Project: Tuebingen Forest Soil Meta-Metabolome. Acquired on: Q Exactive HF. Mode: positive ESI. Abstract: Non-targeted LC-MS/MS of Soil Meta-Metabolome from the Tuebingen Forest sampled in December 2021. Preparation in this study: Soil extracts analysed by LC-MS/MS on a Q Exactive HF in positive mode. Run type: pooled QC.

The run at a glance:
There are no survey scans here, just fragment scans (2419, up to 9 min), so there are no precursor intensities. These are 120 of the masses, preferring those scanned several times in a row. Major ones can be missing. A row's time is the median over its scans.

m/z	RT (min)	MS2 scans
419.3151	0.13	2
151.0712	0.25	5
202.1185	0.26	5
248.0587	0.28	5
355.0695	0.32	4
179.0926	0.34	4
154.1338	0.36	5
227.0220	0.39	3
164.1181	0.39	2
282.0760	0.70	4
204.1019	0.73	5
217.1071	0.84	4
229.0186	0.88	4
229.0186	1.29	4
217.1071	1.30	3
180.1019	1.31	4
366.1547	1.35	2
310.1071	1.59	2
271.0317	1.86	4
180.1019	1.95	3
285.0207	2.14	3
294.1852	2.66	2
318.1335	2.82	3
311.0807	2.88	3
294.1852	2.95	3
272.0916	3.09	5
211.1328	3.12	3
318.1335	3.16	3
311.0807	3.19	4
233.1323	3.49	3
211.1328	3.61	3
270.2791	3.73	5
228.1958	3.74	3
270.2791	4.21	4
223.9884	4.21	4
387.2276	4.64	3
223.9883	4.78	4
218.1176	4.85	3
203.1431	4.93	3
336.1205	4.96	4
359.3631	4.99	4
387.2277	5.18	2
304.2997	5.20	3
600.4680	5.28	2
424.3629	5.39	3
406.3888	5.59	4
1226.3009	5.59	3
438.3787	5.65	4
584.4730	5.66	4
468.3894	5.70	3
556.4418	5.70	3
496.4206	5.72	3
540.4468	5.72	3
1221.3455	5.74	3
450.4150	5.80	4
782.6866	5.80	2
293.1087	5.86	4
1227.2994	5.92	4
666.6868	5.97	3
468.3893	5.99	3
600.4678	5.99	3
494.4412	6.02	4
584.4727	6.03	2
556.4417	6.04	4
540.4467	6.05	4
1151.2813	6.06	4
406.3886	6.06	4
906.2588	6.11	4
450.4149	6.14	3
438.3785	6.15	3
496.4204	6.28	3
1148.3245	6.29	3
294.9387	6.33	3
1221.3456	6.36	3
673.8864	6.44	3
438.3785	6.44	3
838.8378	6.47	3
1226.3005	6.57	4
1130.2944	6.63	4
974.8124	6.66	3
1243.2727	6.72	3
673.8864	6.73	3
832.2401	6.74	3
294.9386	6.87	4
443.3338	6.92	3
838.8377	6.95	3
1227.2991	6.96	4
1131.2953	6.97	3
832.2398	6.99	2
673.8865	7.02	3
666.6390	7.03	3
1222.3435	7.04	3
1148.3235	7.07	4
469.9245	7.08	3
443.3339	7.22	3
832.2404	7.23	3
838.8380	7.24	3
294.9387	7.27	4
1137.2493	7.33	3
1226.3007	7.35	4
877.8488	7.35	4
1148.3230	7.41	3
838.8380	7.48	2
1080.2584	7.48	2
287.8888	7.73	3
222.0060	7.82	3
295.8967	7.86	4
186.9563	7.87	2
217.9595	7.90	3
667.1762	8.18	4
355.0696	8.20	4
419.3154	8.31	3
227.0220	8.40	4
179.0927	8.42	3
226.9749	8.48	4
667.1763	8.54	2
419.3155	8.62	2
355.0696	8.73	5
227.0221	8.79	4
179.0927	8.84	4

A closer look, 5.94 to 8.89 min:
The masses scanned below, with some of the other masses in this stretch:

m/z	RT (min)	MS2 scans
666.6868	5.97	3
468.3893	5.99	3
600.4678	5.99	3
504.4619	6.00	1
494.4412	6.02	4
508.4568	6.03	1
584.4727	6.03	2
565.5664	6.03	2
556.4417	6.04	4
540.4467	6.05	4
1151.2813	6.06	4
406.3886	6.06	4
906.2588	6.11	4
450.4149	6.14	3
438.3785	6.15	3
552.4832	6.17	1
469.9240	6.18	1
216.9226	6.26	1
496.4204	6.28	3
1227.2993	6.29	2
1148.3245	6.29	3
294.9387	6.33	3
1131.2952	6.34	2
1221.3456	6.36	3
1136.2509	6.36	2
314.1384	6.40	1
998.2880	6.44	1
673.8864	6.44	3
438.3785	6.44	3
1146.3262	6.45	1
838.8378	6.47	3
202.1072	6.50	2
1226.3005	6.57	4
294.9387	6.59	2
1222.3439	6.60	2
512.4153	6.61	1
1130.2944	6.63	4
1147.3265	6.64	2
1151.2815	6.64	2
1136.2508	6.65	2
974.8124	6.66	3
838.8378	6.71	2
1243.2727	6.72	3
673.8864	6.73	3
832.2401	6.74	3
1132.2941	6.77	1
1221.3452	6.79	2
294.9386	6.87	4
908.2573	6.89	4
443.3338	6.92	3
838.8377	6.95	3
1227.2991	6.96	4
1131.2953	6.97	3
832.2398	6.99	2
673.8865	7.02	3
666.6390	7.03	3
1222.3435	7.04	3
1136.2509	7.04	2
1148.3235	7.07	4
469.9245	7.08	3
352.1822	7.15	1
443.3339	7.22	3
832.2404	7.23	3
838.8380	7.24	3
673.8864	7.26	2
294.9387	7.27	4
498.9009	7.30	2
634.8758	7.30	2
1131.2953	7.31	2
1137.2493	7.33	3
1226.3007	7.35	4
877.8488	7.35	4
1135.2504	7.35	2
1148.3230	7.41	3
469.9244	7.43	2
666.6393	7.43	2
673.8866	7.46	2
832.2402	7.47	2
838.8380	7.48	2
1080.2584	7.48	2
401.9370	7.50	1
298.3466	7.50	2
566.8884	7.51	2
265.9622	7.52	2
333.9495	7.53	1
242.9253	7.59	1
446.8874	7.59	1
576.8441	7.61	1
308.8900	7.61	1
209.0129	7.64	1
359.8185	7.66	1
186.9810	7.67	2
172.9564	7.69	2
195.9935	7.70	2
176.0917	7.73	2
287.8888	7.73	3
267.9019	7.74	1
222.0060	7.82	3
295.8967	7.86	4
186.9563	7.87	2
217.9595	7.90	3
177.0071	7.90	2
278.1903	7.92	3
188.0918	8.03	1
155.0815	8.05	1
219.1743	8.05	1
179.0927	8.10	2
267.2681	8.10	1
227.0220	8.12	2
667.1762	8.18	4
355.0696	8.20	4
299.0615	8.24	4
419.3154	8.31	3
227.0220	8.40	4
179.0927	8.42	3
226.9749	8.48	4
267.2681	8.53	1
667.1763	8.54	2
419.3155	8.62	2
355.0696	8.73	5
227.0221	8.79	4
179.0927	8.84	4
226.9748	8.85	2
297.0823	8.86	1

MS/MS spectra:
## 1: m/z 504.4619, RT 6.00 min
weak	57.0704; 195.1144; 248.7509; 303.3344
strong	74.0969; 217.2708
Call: Formula candidates: C29H62NO5+, score 0.62. By mass alone: 74.0969 C4H12N+, 57.0704 C4H9+.

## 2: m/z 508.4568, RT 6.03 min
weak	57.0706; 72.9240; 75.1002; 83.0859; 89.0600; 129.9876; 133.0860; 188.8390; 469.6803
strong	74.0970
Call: By mass alone: 133.0860 C6H13O3+, 89.0600 C4H9O2+, 74.0970 C4H12N+.

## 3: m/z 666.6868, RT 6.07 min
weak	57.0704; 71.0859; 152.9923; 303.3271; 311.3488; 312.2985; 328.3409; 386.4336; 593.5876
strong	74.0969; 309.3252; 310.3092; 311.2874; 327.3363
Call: By mass alone: 74.0969 C4H12N+, 71.0859 C5H11+, 57.0704 C4H9+.

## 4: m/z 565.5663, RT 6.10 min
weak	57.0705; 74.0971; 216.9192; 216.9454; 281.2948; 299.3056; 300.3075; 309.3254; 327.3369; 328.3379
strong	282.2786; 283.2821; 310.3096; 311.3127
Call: Best ion formula, uncertain: C36H73N2O2+. This spectrum alone may not be enough to confirm it.

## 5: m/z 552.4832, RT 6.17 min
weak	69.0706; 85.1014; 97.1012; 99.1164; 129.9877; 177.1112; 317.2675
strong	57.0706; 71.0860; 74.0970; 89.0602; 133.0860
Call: Ion formula C30H66NO7+; adduct and structure open. Likely class: Organooxygen compounds.

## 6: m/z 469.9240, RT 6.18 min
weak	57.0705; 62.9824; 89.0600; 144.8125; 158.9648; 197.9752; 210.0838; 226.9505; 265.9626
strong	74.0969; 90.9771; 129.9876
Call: Reads as inorganic or metal-containing ion.

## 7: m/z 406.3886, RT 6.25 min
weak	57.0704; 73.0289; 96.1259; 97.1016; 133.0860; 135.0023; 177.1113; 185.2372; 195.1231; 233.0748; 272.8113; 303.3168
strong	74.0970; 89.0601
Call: Best ion formula, uncertain: C23H52NO4+.

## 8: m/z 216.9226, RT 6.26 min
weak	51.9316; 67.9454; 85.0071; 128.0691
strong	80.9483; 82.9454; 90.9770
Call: Probably not a sample metabolite as such: salt cluster ion, C2O2ClF3Na3+.

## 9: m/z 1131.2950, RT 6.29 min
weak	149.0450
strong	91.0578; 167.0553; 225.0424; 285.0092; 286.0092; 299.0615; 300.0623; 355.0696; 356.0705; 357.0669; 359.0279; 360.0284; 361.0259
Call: Reads as siloxane background ion.

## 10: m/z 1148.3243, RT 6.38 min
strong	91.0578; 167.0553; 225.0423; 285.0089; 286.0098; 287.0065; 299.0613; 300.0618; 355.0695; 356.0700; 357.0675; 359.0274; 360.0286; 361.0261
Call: Reads as siloxane background ion.

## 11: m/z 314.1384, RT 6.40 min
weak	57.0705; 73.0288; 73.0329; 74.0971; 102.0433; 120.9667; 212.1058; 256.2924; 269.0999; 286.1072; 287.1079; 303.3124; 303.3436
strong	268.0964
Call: Assigned product ions: 286.1072 C16H16NO4+, 74.0971 C4H12N+, 73.0288 C3H5O2+. Likely Coumarin 314, CCOC(=O)c1cc2cc3c4c(c2oc1=O)CCCN4CCC3 (C18H19NO4, [M+H]+).

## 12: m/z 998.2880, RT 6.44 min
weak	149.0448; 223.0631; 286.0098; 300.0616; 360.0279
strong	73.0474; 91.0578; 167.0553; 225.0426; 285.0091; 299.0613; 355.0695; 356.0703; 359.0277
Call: Reads as siloxane background ion.

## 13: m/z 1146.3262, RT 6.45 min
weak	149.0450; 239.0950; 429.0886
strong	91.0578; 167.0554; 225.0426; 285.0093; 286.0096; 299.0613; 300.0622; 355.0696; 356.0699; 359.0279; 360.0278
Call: Reads as siloxane background ion.

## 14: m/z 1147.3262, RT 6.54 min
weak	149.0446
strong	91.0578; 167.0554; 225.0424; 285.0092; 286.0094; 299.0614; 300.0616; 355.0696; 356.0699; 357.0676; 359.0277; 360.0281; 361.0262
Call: Reads as siloxane background ion.

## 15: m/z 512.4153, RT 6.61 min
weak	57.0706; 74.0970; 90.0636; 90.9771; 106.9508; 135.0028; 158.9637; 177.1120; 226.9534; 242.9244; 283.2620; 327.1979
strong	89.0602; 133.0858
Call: Tentatively Dodecylheptaglycol, CCCCCCCCCCCCOCCOCCOCCOCCOCCOCCOCCO or a related isomer (C26H54O8, [M+NH4]+). Likely class: Organooxygen compounds.
Possible structures for C26H54O8 [M+NH4]+ (probability):
Dodecylheptaglycol, CCCCCCCCCCCCOCCOCCOCCOCCOCCOCCOCCO (47%)
none of these (53%)

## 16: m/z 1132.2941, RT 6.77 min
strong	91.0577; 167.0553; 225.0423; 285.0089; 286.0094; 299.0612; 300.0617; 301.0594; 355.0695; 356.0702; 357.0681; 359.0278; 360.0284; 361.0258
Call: Reads as siloxane background ion.

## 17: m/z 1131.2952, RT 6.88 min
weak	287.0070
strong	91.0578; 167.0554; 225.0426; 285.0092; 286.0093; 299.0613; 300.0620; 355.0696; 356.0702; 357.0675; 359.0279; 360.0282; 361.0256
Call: Reads as siloxane background ion.

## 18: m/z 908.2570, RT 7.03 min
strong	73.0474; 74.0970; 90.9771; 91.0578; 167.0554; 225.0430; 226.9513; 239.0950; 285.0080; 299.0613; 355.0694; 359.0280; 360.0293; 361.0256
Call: By mass alone: 74.0970 C4H12N+.

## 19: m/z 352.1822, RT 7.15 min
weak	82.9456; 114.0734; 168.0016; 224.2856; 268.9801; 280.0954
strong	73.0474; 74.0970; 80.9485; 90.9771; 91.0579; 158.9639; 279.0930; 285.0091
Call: By mass alone: 74.0970 C4H12N+.

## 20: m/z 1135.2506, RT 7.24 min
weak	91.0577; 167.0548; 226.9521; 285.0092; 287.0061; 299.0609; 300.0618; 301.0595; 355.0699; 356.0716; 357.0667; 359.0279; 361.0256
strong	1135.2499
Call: No confident match or formula.

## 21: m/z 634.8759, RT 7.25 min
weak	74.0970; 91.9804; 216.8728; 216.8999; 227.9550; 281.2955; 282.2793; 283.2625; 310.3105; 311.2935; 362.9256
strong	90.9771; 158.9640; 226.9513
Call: Reads as salt cluster ion. A better scan would help confirm this.

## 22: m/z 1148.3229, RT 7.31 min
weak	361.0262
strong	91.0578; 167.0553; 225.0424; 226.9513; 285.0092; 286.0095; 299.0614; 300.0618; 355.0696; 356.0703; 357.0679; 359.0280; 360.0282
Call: Reads as siloxane background ion.

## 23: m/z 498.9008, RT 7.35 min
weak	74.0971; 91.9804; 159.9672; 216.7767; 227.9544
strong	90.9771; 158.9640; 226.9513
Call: Reads as salt cluster ion.

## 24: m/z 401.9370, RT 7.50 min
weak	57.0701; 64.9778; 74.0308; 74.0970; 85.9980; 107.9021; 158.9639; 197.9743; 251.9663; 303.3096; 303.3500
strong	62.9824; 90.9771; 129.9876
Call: Reads as inorganic or metal-containing ion.

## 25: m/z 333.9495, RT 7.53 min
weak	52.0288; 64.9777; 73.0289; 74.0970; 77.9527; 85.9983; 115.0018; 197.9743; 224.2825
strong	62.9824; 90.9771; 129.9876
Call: Reads as inorganic or metal-containing ion.

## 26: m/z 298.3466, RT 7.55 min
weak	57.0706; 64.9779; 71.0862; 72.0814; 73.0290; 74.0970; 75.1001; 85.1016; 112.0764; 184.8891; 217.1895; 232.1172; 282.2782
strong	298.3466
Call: Formula candidates: C20H44N+, score 0.83. Assuming C20H44N+: fragment formulas: 85.1016 C6H13+, 74.0970 C4H12N+, 71.0862 C5H11+, 57.0706 C4H9+.

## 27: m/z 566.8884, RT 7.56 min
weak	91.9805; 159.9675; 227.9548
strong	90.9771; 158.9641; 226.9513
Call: Reads as salt cluster ion.

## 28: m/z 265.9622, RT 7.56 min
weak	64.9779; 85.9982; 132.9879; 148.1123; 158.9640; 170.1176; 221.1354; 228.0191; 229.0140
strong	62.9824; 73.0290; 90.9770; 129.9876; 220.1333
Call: Reads as inorganic or metal-containing ion.

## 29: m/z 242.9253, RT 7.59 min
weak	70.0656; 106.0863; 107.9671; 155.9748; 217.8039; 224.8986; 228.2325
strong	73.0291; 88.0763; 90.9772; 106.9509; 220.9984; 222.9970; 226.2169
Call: Unknown.

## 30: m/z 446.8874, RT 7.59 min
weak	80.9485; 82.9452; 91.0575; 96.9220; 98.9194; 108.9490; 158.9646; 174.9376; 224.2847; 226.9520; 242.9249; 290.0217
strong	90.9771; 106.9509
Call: Reads as inorganic or metal-containing ion.

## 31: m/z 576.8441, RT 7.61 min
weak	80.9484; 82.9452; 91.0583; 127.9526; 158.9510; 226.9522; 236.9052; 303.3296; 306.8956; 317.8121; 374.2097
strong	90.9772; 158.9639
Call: Reads as inorganic or metal-containing ion.

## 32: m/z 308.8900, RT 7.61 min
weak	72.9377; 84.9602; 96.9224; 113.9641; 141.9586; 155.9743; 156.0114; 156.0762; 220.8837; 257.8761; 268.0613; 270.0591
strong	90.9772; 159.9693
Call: Reads as inorganic or metal-containing ion.

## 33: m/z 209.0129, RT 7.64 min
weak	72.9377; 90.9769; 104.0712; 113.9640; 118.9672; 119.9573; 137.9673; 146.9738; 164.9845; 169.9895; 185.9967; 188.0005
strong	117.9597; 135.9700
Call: Reads as inorganic or metal-containing ion.

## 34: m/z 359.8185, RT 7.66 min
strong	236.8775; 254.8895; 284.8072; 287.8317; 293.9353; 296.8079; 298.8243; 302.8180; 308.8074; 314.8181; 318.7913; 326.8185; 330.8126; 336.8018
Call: Reads as inorganic or metal-containing ion.

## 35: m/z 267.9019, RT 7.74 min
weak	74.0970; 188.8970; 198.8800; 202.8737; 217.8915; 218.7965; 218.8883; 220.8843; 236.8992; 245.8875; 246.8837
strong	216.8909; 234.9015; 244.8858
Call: Reads as inorganic or metal-containing ion.

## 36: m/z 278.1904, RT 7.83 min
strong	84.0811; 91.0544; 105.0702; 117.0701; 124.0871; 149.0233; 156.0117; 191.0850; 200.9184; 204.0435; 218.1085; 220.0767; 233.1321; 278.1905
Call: Assigned ions: 233.1321 C18H17+, 91.0544 C7H7+. Ion formula C20H24N+; adduct and structure open.

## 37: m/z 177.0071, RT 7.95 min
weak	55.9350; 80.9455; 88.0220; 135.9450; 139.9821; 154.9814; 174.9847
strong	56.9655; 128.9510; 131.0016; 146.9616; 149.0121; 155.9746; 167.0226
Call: Precursor loses CO to 149.0121, CH2O2 to 131.0016.

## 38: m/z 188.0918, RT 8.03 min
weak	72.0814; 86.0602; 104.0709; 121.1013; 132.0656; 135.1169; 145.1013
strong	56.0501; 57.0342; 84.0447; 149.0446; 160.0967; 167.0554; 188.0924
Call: Best ion formula, uncertain: C8H14NO4+.

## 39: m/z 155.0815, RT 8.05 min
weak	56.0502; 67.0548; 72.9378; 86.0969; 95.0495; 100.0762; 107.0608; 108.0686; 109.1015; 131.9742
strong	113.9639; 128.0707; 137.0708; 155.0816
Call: C7H11N2O2+; most likely C7H10N2O2 as [M+H]+. No structure assigned.

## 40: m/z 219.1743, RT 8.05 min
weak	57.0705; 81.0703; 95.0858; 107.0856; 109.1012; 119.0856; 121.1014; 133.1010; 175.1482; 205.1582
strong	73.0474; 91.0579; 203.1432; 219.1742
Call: Ion formula C15H23O+; adduct and structure open.

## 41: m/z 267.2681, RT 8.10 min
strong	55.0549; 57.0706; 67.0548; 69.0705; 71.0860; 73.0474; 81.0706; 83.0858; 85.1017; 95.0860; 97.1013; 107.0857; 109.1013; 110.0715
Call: Ion formula C18H35O+; adduct and structure open. Likely class: Fatty Acyls.

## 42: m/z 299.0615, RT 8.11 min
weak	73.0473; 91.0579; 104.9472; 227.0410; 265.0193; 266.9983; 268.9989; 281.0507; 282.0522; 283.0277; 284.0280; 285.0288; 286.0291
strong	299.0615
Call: Reads as metal adduct ion.

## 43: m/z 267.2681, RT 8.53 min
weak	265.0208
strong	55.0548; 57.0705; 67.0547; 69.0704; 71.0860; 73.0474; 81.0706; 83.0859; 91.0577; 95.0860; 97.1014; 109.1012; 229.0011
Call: Ion formula C18H35O+; adduct and structure open.
Possible structures (probability):
octadecenal, CCCCCCCCC=CCCCCCCCC=O as [M+H]+ (7%)
stearic acid, CCCCCCCCCCCCCCCCCC(=O)O as [M+H-H2O]+ (4%)
none of these (89%)

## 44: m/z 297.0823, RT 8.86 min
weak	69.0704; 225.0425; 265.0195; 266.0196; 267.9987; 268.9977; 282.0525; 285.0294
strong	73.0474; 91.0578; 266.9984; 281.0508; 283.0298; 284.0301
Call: Reads as siloxane background ion.

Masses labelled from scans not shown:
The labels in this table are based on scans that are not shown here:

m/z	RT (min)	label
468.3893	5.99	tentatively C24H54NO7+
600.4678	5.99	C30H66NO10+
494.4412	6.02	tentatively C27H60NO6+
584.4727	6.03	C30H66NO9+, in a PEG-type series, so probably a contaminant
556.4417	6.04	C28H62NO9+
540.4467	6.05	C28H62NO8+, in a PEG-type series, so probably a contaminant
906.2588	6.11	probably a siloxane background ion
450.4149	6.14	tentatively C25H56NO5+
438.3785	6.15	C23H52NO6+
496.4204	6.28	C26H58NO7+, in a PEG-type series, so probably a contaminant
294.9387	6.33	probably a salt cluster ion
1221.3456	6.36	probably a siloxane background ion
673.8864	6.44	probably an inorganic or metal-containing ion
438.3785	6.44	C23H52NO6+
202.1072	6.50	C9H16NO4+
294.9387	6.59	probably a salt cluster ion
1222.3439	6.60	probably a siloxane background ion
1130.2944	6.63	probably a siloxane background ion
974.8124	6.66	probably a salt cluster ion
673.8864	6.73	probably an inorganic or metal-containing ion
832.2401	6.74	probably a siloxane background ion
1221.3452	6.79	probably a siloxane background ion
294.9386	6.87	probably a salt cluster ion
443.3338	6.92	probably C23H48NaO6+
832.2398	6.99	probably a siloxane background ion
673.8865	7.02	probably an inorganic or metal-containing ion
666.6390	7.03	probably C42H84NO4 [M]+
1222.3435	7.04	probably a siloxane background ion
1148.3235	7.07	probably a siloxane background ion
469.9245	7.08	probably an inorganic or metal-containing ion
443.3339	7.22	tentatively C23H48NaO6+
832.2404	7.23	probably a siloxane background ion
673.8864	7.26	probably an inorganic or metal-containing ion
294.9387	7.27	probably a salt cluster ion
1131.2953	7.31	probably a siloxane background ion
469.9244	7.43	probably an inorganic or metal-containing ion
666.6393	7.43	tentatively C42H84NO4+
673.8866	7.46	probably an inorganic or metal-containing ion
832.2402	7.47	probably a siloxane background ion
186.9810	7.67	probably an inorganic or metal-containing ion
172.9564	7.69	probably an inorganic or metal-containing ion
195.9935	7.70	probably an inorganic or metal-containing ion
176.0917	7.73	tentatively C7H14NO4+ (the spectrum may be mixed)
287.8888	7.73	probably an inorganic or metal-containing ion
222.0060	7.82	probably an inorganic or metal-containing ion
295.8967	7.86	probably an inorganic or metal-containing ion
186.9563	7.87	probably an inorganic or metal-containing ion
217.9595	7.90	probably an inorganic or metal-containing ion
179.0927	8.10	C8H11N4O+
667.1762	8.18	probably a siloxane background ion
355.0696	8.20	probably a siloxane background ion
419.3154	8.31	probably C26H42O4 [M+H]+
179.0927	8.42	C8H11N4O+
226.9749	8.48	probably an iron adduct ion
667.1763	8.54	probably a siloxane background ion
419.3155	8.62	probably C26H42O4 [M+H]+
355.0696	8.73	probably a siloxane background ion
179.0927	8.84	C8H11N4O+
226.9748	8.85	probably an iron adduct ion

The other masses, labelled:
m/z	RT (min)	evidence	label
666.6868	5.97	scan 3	unknown
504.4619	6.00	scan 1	unknown
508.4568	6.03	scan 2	unknown
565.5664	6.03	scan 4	tentatively C36H73N2O2+
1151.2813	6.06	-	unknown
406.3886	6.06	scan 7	tentatively C23H52NO4+
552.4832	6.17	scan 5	C30H66NO7+
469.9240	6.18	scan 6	probably an inorganic or metal-containing ion
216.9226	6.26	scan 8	probably a salt cluster ion
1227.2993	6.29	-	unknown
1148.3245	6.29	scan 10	probably a siloxane background ion
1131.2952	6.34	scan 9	probably a siloxane background ion
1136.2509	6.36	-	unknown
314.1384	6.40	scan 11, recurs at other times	likely Coumarin 314, C18H19NO4 [M+H]+, usually a lab contaminant (perhaps background, or a peak's tail)
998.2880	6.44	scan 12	probably a siloxane background ion
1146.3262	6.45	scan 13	probably a siloxane background ion
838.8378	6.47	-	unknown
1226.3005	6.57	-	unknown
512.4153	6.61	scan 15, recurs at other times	tentatively Dodecylheptaglycol or an isomer, C26H54O8 [M+NH4]+, usually a lab contaminant (perhaps background, or a peak's tail)
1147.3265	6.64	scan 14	probably a siloxane background ion
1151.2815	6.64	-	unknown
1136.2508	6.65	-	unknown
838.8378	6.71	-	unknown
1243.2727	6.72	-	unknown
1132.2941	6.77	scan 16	probably a siloxane background ion
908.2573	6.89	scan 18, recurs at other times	unknown (perhaps background, or a peak's tail)
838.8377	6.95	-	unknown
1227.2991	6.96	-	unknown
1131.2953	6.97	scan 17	probably a siloxane background ion
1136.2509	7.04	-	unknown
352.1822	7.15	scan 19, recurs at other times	unknown (perhaps background, or a peak's tail)
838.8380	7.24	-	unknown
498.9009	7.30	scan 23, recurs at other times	probably a salt cluster ion (perhaps background, or a peak's tail)
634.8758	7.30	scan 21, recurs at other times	probably a salt cluster ion (perhaps background, or a peak's tail)
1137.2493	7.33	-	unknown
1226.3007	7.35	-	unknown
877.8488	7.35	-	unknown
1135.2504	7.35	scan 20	unknown
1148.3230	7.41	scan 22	probably a siloxane background ion
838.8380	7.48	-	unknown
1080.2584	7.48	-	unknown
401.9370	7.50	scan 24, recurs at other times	probably an inorganic or metal-containing ion (perhaps background, or a peak's tail)
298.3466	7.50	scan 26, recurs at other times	unknown (perhaps background, or a peak's tail)
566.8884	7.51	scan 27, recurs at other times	probably a salt cluster ion (perhaps background, or a peak's tail)
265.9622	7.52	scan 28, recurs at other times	probably an inorganic or metal-containing ion (perhaps background, or a peak's tail)
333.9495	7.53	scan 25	probably an inorganic or metal-containing ion
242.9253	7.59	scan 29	unknown
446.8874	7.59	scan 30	probably an inorganic or metal-containing ion
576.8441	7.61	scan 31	probably an inorganic or metal-containing ion
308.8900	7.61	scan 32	probably an inorganic or metal-containing ion
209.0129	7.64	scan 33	probably an inorganic or metal-containing ion
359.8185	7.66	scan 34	probably an inorganic or metal-containing ion
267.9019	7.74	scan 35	probably an inorganic or metal-containing ion
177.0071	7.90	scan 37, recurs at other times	unknown (perhaps background, or a peak's tail)
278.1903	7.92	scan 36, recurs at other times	probably C20H24N+ (perhaps background, or a peak's tail)
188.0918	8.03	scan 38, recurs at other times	tentatively C8H14NO4+ (perhaps background, or a peak's tail)
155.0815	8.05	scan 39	probably C7H10N2O2 [M+H]+
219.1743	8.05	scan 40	probably C15H23O+
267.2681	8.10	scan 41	C18H35O+
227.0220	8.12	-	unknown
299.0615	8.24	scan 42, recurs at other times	probably a metal adduct ion (perhaps background, or a peak's tail)
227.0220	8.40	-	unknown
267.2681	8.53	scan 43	C18H35O+
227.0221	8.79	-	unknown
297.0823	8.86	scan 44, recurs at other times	probably a siloxane background ion (perhaps background, or a peak's tail)